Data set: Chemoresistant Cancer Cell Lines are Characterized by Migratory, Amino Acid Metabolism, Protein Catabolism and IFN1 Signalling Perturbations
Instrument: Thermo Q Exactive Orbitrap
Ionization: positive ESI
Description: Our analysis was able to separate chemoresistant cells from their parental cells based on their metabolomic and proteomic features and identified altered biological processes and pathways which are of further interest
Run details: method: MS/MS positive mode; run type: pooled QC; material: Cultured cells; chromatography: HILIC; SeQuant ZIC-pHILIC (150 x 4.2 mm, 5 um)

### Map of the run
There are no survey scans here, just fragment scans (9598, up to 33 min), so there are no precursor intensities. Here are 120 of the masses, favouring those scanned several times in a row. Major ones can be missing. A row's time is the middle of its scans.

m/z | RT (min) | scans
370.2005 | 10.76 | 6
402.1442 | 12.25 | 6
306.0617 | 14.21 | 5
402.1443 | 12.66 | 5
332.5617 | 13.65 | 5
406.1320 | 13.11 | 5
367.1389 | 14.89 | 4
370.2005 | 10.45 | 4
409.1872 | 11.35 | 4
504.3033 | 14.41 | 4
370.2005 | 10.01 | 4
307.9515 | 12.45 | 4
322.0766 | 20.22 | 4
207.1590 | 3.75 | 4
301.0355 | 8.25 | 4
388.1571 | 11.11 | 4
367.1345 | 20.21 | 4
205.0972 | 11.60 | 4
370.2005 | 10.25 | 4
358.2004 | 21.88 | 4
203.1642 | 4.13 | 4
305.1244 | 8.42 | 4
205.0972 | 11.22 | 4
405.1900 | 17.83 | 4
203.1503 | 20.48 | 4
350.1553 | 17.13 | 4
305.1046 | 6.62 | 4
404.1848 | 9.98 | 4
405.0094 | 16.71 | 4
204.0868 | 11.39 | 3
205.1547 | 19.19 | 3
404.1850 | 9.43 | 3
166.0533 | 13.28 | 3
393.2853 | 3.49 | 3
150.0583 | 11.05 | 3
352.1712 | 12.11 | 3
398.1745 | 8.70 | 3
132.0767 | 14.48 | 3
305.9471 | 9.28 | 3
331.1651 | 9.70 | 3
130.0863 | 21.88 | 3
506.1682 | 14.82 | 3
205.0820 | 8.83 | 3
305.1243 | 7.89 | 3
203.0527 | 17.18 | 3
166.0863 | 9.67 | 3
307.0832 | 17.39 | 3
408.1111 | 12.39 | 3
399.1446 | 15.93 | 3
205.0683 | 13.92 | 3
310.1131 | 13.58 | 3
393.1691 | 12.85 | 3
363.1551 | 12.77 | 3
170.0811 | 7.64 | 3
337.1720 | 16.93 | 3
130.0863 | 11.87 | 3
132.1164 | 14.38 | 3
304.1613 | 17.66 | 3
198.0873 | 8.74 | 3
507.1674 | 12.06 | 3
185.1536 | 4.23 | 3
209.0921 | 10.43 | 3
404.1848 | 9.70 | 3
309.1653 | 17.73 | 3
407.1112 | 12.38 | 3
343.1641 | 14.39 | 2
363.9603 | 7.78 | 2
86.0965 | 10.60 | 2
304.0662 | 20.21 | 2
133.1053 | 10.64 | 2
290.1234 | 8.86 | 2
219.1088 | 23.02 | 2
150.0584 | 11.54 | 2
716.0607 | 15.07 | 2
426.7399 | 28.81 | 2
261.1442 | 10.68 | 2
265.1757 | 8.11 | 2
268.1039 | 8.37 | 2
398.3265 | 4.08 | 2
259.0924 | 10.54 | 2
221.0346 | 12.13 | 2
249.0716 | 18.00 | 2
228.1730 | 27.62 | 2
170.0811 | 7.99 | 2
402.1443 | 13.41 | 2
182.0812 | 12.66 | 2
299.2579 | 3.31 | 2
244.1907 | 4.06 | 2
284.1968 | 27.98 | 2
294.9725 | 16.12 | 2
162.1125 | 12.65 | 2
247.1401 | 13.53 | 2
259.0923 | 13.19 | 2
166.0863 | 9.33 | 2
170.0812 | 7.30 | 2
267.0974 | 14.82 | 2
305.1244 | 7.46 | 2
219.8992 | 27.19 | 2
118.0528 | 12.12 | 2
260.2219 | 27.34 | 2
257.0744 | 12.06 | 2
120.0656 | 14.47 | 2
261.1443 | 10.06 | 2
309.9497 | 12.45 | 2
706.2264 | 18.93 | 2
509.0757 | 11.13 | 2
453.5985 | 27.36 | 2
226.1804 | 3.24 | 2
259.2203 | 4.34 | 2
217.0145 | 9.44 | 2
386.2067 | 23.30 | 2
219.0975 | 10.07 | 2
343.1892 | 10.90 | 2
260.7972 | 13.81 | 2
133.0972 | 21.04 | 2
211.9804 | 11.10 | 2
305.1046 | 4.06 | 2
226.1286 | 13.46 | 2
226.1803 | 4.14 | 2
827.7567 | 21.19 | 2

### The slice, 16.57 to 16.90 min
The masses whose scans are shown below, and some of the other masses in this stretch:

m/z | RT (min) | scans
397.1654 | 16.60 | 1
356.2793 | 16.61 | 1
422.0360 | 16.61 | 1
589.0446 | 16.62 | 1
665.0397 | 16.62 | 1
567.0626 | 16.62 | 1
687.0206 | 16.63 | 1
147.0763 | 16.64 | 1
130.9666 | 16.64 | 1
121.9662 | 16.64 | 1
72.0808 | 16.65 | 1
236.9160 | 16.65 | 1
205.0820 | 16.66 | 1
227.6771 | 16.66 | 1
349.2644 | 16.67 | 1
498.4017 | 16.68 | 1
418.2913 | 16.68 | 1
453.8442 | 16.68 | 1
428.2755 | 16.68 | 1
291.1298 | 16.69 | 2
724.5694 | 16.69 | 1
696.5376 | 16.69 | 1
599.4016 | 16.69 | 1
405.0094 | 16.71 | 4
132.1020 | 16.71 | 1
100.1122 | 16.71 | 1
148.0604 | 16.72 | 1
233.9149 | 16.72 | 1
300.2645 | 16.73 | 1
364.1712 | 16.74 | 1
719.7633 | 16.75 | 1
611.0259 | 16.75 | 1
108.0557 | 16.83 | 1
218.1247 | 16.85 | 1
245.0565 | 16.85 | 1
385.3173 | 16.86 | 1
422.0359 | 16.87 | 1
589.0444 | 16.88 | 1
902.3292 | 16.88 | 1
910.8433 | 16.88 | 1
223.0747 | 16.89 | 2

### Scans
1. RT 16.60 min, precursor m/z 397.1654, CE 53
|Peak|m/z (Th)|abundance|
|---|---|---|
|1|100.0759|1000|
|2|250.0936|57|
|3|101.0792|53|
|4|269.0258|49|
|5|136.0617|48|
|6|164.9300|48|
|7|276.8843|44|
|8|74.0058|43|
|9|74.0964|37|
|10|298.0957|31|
Likely CC(=O)NCCC[S+](C)CC1OC(n2cnc3c(N)ncnc32)C(O)C1O (C16H25N6O4S, [M]+). Confidence 0.74. Likely class: 5'-deoxyribonucleosides.
Assigned peaks: m/z 74.0058 C2H4NS+; m/z 100.0759 C5H10NO+ (*CCCNC(C)=O); m/z 136.0617 C5H6N5+ protonated adenine; m/z 250.0936 C10H12N5O3+ (*CC1OC(n2cnc3c(N)ncnc32)C(O)C1O)
Structure candidates for C16H25N6O4S [M]+, most likely first: 0.74 CC(=O)NCCC[S+](C)CC1OC(n2cnc3c(N)ncnc32)C(O)C1O; 0.26 something else

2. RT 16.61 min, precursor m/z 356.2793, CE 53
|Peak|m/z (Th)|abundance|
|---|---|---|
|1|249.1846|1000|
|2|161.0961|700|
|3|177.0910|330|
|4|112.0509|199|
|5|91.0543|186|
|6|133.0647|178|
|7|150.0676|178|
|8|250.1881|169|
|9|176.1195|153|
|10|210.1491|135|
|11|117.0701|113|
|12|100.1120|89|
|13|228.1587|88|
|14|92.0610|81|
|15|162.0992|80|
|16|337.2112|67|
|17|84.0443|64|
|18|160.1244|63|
Low-mass fragments fit 117.0701 C9H9+, 112.0509 C4H6N3O+, 100.1120 C6H14N+, 91.0543 C7H7+, 84.0443 C4H6NO+. Possible markers: 91.0543 (benzyl or tropylium). Tentative formulas, best first: C20H38NO4+, score 0.44. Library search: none.

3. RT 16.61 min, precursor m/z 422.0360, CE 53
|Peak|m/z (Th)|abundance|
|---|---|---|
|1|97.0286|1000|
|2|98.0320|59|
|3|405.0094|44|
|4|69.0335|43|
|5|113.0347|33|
Likely Uridine 5'-diphosphate, O=c1ccn(C2OC(COP(=O)(O)OP(=O)(O)O)C(O)C2O)c(=O)[nH]1 (C9H14N2O12P2, [M+NH4]+). Confidence 0.86. Likely class: Pyrimidine nucleotides.
Assigned peaks: m/z 69.0335 C4H5O+; m/z 97.0286 C5H5O2+; m/z 405.0094 C9H15N2O12P2+
Structure candidates for C9H14N2O12P2 [M+NH4]+, most likely first: 0.86 Uridine 5'-diphosphate, O=c1ccn(C2OC(COP(=O)(O)OP(=O)(O)O)C(O)C2O)c(=O)[nH]1; 0.14 something else

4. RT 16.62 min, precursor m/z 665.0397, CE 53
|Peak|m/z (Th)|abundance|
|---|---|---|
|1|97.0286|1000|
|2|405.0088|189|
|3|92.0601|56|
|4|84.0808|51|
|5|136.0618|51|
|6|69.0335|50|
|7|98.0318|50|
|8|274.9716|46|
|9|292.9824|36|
Low-mass fragments fit 136.0618 C5H6N5+, 97.0286 C5H5O2+, 84.0808 C5H10N+, 69.0335 C4H5O+. No confident formula. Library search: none.

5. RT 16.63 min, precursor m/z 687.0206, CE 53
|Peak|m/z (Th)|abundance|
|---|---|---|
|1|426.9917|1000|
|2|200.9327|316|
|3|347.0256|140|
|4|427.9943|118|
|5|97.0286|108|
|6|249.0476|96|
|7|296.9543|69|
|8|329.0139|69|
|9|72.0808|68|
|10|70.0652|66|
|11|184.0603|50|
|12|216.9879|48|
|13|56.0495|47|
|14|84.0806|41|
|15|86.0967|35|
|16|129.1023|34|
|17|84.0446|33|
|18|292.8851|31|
Low-mass fragments fit 97.0286 C5H5O2+, 72.0808 C4H10N+, 70.0652 C4H8N+. No confident formula. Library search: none.

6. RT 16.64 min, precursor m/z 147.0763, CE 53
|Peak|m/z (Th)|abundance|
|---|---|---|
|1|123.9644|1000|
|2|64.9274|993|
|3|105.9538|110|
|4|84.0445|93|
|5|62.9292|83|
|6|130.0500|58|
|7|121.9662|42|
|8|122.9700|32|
Best ion formula, uncertain: C5H11N2O3+. The call may need more than this one scan. Some main peaks are unassigned, so the spectrum may be mixed. The spectrum may be mixed.

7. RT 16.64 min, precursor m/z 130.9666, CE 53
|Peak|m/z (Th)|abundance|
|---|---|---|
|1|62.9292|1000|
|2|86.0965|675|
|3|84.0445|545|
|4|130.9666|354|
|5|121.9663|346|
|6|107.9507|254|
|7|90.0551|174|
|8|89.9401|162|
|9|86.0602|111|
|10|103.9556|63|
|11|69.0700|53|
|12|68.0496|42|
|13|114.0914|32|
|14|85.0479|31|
Likely copper adduct ion: CuC3H4N2+. Confidence 0.96.

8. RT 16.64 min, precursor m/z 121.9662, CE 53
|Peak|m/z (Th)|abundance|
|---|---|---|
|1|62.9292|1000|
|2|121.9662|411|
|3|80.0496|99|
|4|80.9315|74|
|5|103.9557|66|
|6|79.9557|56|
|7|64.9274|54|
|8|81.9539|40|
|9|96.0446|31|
Likely inorganic or metal-containing ion. Confidence 0.80.

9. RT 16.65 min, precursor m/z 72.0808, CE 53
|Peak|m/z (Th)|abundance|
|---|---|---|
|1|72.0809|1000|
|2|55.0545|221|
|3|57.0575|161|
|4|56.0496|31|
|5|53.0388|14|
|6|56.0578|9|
Ion C4H10N+, likely [M+H]+ of C4H9N; structure open. Confidence 0.86.
Assigned peaks: m/z 55.0545 C4H7+; m/z 56.0496 C3H6N+; m/z 72.0809 C4H10N+ precursor

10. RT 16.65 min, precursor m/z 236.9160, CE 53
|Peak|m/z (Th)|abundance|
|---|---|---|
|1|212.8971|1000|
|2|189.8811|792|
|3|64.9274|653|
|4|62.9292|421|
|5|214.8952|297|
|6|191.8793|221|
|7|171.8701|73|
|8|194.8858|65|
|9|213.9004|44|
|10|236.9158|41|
Likely inorganic or metal-containing ion. Confidence 0.80.

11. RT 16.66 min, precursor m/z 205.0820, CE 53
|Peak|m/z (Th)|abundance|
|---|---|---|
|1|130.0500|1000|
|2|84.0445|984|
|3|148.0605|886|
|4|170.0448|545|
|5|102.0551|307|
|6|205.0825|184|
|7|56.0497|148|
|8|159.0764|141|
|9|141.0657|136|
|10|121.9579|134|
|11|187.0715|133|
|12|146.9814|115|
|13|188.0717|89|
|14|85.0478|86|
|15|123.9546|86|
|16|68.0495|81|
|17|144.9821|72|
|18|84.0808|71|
[M+H]+ of C7H12N2O5; probably glycyl-glutamate, NCC(=O)NC(CCC(=O)O)C(=O)O or a near isomer. Confidence 0.72. Likely class: Carboxylic acids and derivatives.
Assigned peaks: m/z 56.0497 C3H6N+; m/z 68.0495 C4H6N+; m/z 84.0445 C4H6NO+; m/z 84.0808 C5H10N+; m/z 102.0551 C4H8NO2+; m/z 130.0500 C5H8NO3+; m/z 141.0657 C6H9N2O2+; m/z 148.0605 C5H10NO4+; m/z 159.0764 C6H11N2O3+; m/z 170.0448 C7H8NO4+; m/z 187.0715 C7H11N2O4+; m/z 205.0825 C7H13N2O5+ precursor

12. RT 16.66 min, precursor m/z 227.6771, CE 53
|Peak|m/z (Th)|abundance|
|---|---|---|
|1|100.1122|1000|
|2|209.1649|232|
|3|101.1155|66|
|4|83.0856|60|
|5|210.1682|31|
No confident formula. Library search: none. The spectrum may be mixed.

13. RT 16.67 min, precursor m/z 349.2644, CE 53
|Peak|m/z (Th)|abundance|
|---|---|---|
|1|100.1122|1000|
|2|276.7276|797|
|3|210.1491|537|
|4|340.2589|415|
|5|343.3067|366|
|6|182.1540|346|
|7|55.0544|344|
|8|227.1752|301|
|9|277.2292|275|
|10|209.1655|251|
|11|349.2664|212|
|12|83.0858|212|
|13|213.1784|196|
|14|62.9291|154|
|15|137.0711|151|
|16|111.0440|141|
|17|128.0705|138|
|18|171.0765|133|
Low-mass fragments fit 137.0711 C7H9N2O+, 128.0705 C6H10NO2+, 111.0440 C6H7O2+, 100.1122 C6H14N+, 83.0858 C6H11+, 55.0544 C4H7+. No confident formula. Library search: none.

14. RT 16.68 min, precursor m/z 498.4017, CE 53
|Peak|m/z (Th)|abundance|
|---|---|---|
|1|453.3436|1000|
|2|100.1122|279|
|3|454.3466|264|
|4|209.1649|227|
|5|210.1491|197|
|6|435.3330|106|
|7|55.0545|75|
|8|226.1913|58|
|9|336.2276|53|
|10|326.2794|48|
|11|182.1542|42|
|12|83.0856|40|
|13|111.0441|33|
Losses from the precursor: C2H7N to 453.3436. Low-mass fragments fit 100.1122 C6H14N+, 55.0545 C4H7+. No confident formula. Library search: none.

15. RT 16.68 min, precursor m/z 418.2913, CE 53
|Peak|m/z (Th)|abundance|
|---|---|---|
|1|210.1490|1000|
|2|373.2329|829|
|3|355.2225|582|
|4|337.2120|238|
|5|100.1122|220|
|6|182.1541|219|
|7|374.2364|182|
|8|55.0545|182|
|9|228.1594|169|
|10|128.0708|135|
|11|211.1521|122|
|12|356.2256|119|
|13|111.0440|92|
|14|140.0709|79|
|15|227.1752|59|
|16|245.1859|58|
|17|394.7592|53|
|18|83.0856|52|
Losses from the precursor: C2H7N to 373.2329. Tentative formulas, best first: C20H40N3O6+, score 0.64. Top candidate: [M+H]+ of C20H39N3O6. Assuming C20H40N3O6+: assigned ions: 373.2329 C18H33N2O6+, 355.2225 C18H31N2O5+, 337.2120 C18H29N2O4+, 245.1859 C12H25N2O3+, 228.1594 C12H22NO3+, 227.1752 C12H23N2O2+, 210.1490 C12H20NO2+, 182.1541 C11H20NO+, 140.0709 C7H10NO2+, 128.0708 C6H10NO2+, 111.0440 C6H7O2+, 100.1122 C6H14N+, 83.0856 C6H11+, 55.0545 C4H7+. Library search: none.

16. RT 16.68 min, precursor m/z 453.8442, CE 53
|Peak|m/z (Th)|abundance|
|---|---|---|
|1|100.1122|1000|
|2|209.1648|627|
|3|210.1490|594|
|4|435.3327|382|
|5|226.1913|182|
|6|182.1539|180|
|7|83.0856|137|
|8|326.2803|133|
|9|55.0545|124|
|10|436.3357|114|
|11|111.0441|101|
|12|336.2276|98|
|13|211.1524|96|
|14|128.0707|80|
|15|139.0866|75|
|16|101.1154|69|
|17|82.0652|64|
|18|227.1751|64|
Low-mass fragments fit 139.0866 C7H11N2O+, 128.0707 C6H10NO2+, 111.0441 C6H7O2+, 100.1122 C6H14N+, 83.0856 C6H11+, 82.0652 C5H8N+, 55.0545 C4H7+. No confident formula. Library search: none. The spectrum may be mixed.

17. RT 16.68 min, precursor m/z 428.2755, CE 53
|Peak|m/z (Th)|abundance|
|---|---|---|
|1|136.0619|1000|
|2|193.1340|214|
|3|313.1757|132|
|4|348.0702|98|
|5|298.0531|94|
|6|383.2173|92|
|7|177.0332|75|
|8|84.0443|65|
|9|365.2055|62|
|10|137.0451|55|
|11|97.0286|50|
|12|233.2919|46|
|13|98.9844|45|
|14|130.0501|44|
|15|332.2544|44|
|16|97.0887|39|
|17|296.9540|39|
Low-mass fragments fit 136.0619 C5H6N5+, 84.0443 C4H6NO+. Possible markers: 136.0619 (protonated adenine). No confident formula. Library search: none.

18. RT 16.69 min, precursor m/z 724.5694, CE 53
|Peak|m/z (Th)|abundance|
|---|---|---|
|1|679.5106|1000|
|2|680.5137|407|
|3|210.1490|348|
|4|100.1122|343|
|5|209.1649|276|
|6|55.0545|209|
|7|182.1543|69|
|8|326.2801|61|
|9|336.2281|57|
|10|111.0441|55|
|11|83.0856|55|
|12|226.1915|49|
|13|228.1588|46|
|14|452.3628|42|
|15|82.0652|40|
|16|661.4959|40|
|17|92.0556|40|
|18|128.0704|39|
Low-mass fragments fit 111.0441 C6H7O2+, 100.1122 C6H14N+, 83.0856 C6H11+, 55.0545 C4H7+. No confident formula. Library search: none.

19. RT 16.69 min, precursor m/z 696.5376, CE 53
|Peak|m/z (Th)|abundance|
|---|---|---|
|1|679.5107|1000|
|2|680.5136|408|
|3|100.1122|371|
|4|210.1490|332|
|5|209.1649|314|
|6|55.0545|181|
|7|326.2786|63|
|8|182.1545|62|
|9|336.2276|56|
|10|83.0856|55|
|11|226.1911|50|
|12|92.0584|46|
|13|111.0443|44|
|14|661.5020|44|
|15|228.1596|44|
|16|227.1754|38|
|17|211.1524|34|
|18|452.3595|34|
[M+NH4]+ of C36H66N6O6; a weak lead is O=C1CCCCC(=O)NCCCCCCNC(=O)CCCCC(=O)NCCCCCCNC(=O)CCCCC(=O)NCCCCCCN1 or something close to it. Confidence 0.51.
Assigned peaks: m/z 55.0545 C4H7+; m/z 83.0856 C6H11+; m/z 100.1122 C6H14N+; m/z 111.0443 C6H7O2+; m/z 182.1545 C11H20NO+; m/z 209.1649 C12H21N2O+; m/z 210.1490 C12H20NO2+; m/z 226.1911 C12H24N3O+; m/z 228.1596 C12H22NO3+; m/z 336.2276 C18H30N3O3+; m/z 661.5020 C36H65N6O5+; m/z 679.5107 C36H67N6O6+
Structure candidates for C36H66N6O6 [M+NH4]+, most likely first: 0.36 O=C1CCCCC(=O)NCCCCCCNC(=O)CCCCC(=O)NCCCCCCNC(=O)CCCCC(=O)NCCCCCCN1; 0.64 something else

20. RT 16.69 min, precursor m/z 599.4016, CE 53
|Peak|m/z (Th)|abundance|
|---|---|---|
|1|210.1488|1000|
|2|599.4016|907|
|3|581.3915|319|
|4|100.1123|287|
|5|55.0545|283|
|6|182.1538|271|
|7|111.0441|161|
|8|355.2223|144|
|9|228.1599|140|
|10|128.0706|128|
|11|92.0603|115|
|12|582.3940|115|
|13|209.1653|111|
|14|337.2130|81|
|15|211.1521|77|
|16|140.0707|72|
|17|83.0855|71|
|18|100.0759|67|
C30H55N4O8+ fits the precursor's mass; [M+H]+ of C30H54N4O8. Structure not assigned.
Assigned peaks: m/z 55.0545 C4H7+; m/z 83.0855 C6H11+; m/z 100.0759 C5H10NO+; m/z 100.1123 C6H14N+; m/z 111.0441 C6H7O2+; m/z 128.0706 C6H10NO2+; m/z 140.0707 C7H10NO2+; m/z 182.1538 C11H20NO+; m/z 209.1653 C12H21N2O+; m/z 210.1488 C12H20NO2+; m/z 228.1599 C12H22NO3+; m/z 337.2130 C18H29N2O4+; m/z 355.2223 C18H31N2O5+; m/z 581.3915 C30H53N4O7+; m/z 599.4016 C30H55N4O8+ precursor

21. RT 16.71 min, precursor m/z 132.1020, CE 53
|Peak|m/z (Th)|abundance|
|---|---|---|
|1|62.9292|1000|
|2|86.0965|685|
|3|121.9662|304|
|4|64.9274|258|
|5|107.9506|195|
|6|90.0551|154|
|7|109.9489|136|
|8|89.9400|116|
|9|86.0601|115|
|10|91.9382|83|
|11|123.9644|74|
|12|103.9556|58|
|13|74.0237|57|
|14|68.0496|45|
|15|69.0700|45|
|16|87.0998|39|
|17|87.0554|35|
Ion C6H14NO2+, likely [M+H]+ of C6H13NO2; structure open. Some main peaks are unassigned, so the spectrum may be mixed.

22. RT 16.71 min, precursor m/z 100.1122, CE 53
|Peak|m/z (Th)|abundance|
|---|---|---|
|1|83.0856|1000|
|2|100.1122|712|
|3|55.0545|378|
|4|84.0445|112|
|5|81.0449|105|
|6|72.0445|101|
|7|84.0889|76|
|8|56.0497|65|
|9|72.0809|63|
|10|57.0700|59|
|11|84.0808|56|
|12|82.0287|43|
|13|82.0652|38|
Ion formula C6H14N+; adduct and structure open. Possibly formed in the source. Confidence 1.00.
Assigned peaks: m/z 55.0545 C4H7+; m/z 56.0497 C3H6N+; m/z 57.0700 C4H9+; m/z 72.0809 C4H10N+; m/z 83.0856 C6H11+; m/z 84.0808 C5H10N+; m/z 100.1122 C6H14N+ precursor

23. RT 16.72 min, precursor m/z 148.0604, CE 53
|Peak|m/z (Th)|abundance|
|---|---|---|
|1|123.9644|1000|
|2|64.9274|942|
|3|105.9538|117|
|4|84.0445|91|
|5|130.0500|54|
Ion formula C5H10NO4+; adduct and structure open. Possibly formed in the source. Some main peaks are unassigned, so the spectrum may be mixed. The spectrum may be mixed.

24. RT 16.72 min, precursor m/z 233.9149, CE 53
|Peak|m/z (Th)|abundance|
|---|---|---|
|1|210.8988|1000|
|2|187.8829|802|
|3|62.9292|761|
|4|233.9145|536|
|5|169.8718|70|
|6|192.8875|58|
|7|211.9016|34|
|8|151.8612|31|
Likely inorganic or metal-containing ion. Confidence 0.80.

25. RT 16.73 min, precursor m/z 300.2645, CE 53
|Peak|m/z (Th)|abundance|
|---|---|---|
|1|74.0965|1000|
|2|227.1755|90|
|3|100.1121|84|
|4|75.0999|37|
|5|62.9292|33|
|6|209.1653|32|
Tentative formulas, best first: C16H34N3O2+, score 0.62. Top candidate: [M+H]+ of C16H33N3O2. Assuming C16H34N3O2+: fragment formulas: 227.1755 C12H23N2O2+, 100.1121 C6H14N+, 74.0965 C4H12N+. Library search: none.

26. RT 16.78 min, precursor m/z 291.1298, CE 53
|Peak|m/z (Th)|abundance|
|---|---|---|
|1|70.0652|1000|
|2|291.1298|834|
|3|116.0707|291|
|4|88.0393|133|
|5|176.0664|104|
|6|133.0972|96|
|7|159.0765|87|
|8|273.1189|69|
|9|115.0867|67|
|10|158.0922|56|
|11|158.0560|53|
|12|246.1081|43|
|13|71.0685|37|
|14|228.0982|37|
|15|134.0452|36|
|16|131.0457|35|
[M+H]+ of C10H18N4O6. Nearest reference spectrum Argininosuccinic acid, N=C(NCCCC(N)C(=O)O)NC(CC(=O)O)C(=O)O; the fit is partial, so an isomer is as likely.
Assigned peaks: m/z 70.0652 C4H8N+; m/z 88.0393 C3H6NO2+; m/z 115.0867 C5H11N2O+; m/z 116.0707 C5H10NO2+; m/z 131.0457 C4H7N2O3+; m/z 133.0972 C5H13N2O2+; m/z 134.0452 C4H8NO4+; m/z 158.0560 C5H8N3O3+; m/z 159.0765 C6H11N2O3+; m/z 176.0664 C5H10N3O4+; m/z 228.0982 C9H14N3O4+; m/z 246.1081 C9H16N3O5+; m/z 273.1189 C10H17N4O5+; m/z 291.1298 C10H19N4O6+ precursor

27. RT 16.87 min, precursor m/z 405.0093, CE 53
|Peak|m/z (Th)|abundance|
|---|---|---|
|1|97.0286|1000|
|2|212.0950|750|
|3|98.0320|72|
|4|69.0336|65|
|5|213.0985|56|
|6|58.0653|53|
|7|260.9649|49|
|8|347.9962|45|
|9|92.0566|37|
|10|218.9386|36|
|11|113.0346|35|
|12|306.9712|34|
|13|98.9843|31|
Tentatively Uridine 5'-diphosphate, O=c1ccn(C2OC(COP(=O)(O)OP(=O)(O)O)C(O)C2O)c(=O)[nH]1 (C9H14N2O12P2, [M+H]+). Confidence 0.58. Likely class: Pyrimidine nucleotides.
Assigned peaks: m/z 58.0653 C3H8N+; m/z 69.0336 C4H5O+; m/z 97.0286 C5H5O2+
Structure candidates for C9H14N2O12P2 [M+H]+, most likely first: 0.58 Uridine 5'-diphosphate, O=c1ccn(C2OC(COP(=O)(O)OP(=O)(O)O)C(O)C2O)c(=O)[nH]1; 0.09 O=c1ccn(C2OC(COP(=O)(O)O)C(OP(=O)(O)O)C2O)c(=O)[nH]1; 0.03 O=c1cc(P(=O)(O)O)n(C2OC(COP(=O)(O)O)C(O)C2O)c(=O)[nH]1; 0.30 something else

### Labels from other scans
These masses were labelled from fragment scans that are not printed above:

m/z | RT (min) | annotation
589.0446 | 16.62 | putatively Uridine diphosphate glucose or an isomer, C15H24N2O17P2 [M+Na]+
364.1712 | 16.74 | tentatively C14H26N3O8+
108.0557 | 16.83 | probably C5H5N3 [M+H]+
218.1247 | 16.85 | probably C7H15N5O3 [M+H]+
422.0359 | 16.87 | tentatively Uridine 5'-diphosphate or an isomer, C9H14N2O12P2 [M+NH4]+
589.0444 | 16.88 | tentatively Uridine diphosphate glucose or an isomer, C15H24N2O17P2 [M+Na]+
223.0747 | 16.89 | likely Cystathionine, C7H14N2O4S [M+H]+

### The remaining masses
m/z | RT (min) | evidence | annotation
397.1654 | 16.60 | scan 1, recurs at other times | likely CC(=O)NCCC[S+](C)CC1OC(n2cnc3c(N)ncnc32)C(O)C1O, C16H25N6O4S [M]+ (perhaps background, or a peak's tail)
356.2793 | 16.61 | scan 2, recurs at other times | unknown (perhaps background, or a peak's tail)
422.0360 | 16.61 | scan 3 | likely Uridine 5'-diphosphate, C9H14N2O12P2 [M+NH4]+
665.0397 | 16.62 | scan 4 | unknown
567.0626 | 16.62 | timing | probably [M+H]+ of the molecule that gives 589.0446 (putatively Uridine diphosphate glucose or an isomer)
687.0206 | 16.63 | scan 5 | unknown
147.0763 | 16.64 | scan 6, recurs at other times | tentatively C5H11N2O3+ (the spectrum may be mixed) (perhaps background, or a peak's tail)
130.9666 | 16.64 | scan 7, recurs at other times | probably a copper adduct ion (perhaps background, or a peak's tail)
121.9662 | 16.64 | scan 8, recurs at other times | probably an inorganic or metal-containing ion (perhaps background, or a peak's tail)
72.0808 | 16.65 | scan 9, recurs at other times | probably C4H9N [M+H]+ (perhaps background, or a peak's tail)
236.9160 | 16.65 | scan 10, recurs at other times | probably an inorganic or metal-containing ion (perhaps background, or a peak's tail)
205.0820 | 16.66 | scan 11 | likely glycyl-glutamate or an isomer, C7H12N2O5 [M+H]+
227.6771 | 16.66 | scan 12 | unknown
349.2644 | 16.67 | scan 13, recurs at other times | unknown (perhaps background, or a peak's tail)
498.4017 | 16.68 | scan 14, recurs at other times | unknown (perhaps background, or a peak's tail)
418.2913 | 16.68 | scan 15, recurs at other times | unknown (perhaps background, or a peak's tail)
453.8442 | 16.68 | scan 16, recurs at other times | unknown (perhaps background, or a peak's tail)
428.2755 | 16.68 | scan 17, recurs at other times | unknown (perhaps background, or a peak's tail)
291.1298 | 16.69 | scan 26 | tentatively Argininosuccinic acid or an isomer, C10H18N4O6 [M+H]+
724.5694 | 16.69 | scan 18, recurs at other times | unknown (perhaps background, or a peak's tail)
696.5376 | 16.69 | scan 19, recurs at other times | tentatively O=C1CCCCC(=O)NCCCCCCNC(=O)CCCCC(=O)NCCCCCCNC(=O)CCCCC(=O)NCCCCCCN1 or an isomer, C36H66N6O6 [M+NH4]+, usually a lab contaminant (perhaps background, or a peak's tail)
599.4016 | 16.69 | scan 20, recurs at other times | probably C30H54N4O8 [M+H]+ (perhaps background, or a peak's tail)
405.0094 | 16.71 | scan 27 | tentatively Uridine 5'-diphosphate, C9H14N2O12P2 [M+H]+
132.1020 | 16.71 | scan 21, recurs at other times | probably C6H13NO2 [M+H]+ (the spectrum may be mixed) (perhaps background, or a peak's tail)
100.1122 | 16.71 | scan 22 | C6H14N+
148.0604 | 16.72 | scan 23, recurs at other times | probably C5H10NO4+ (the spectrum may be mixed) (perhaps background, or a peak's tail)
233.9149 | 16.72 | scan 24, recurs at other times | probably an inorganic or metal-containing ion (perhaps background, or a peak's tail)
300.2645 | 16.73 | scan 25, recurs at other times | unknown (perhaps background, or a peak's tail)
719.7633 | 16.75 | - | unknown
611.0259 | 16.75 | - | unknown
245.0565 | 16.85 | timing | probably [M+Na]+ of the molecule that gives 223.0747 (likely Cystathionine)
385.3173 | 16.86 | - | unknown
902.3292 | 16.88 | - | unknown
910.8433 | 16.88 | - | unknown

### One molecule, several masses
- At 16.62 min, 2 masses probably come from one molecule, putatively Uridine diphosphate glucose or an isomer (C15H24N2O17P2): 589.0446 [M+Na]+ and 567.0626 [M+H]+.
- At 16.89 min, 2 masses probably come from one molecule, likely Cystathionine (C7H14N2O4S): 223.0747 [M+H]+ and 245.0565 [M+Na]+.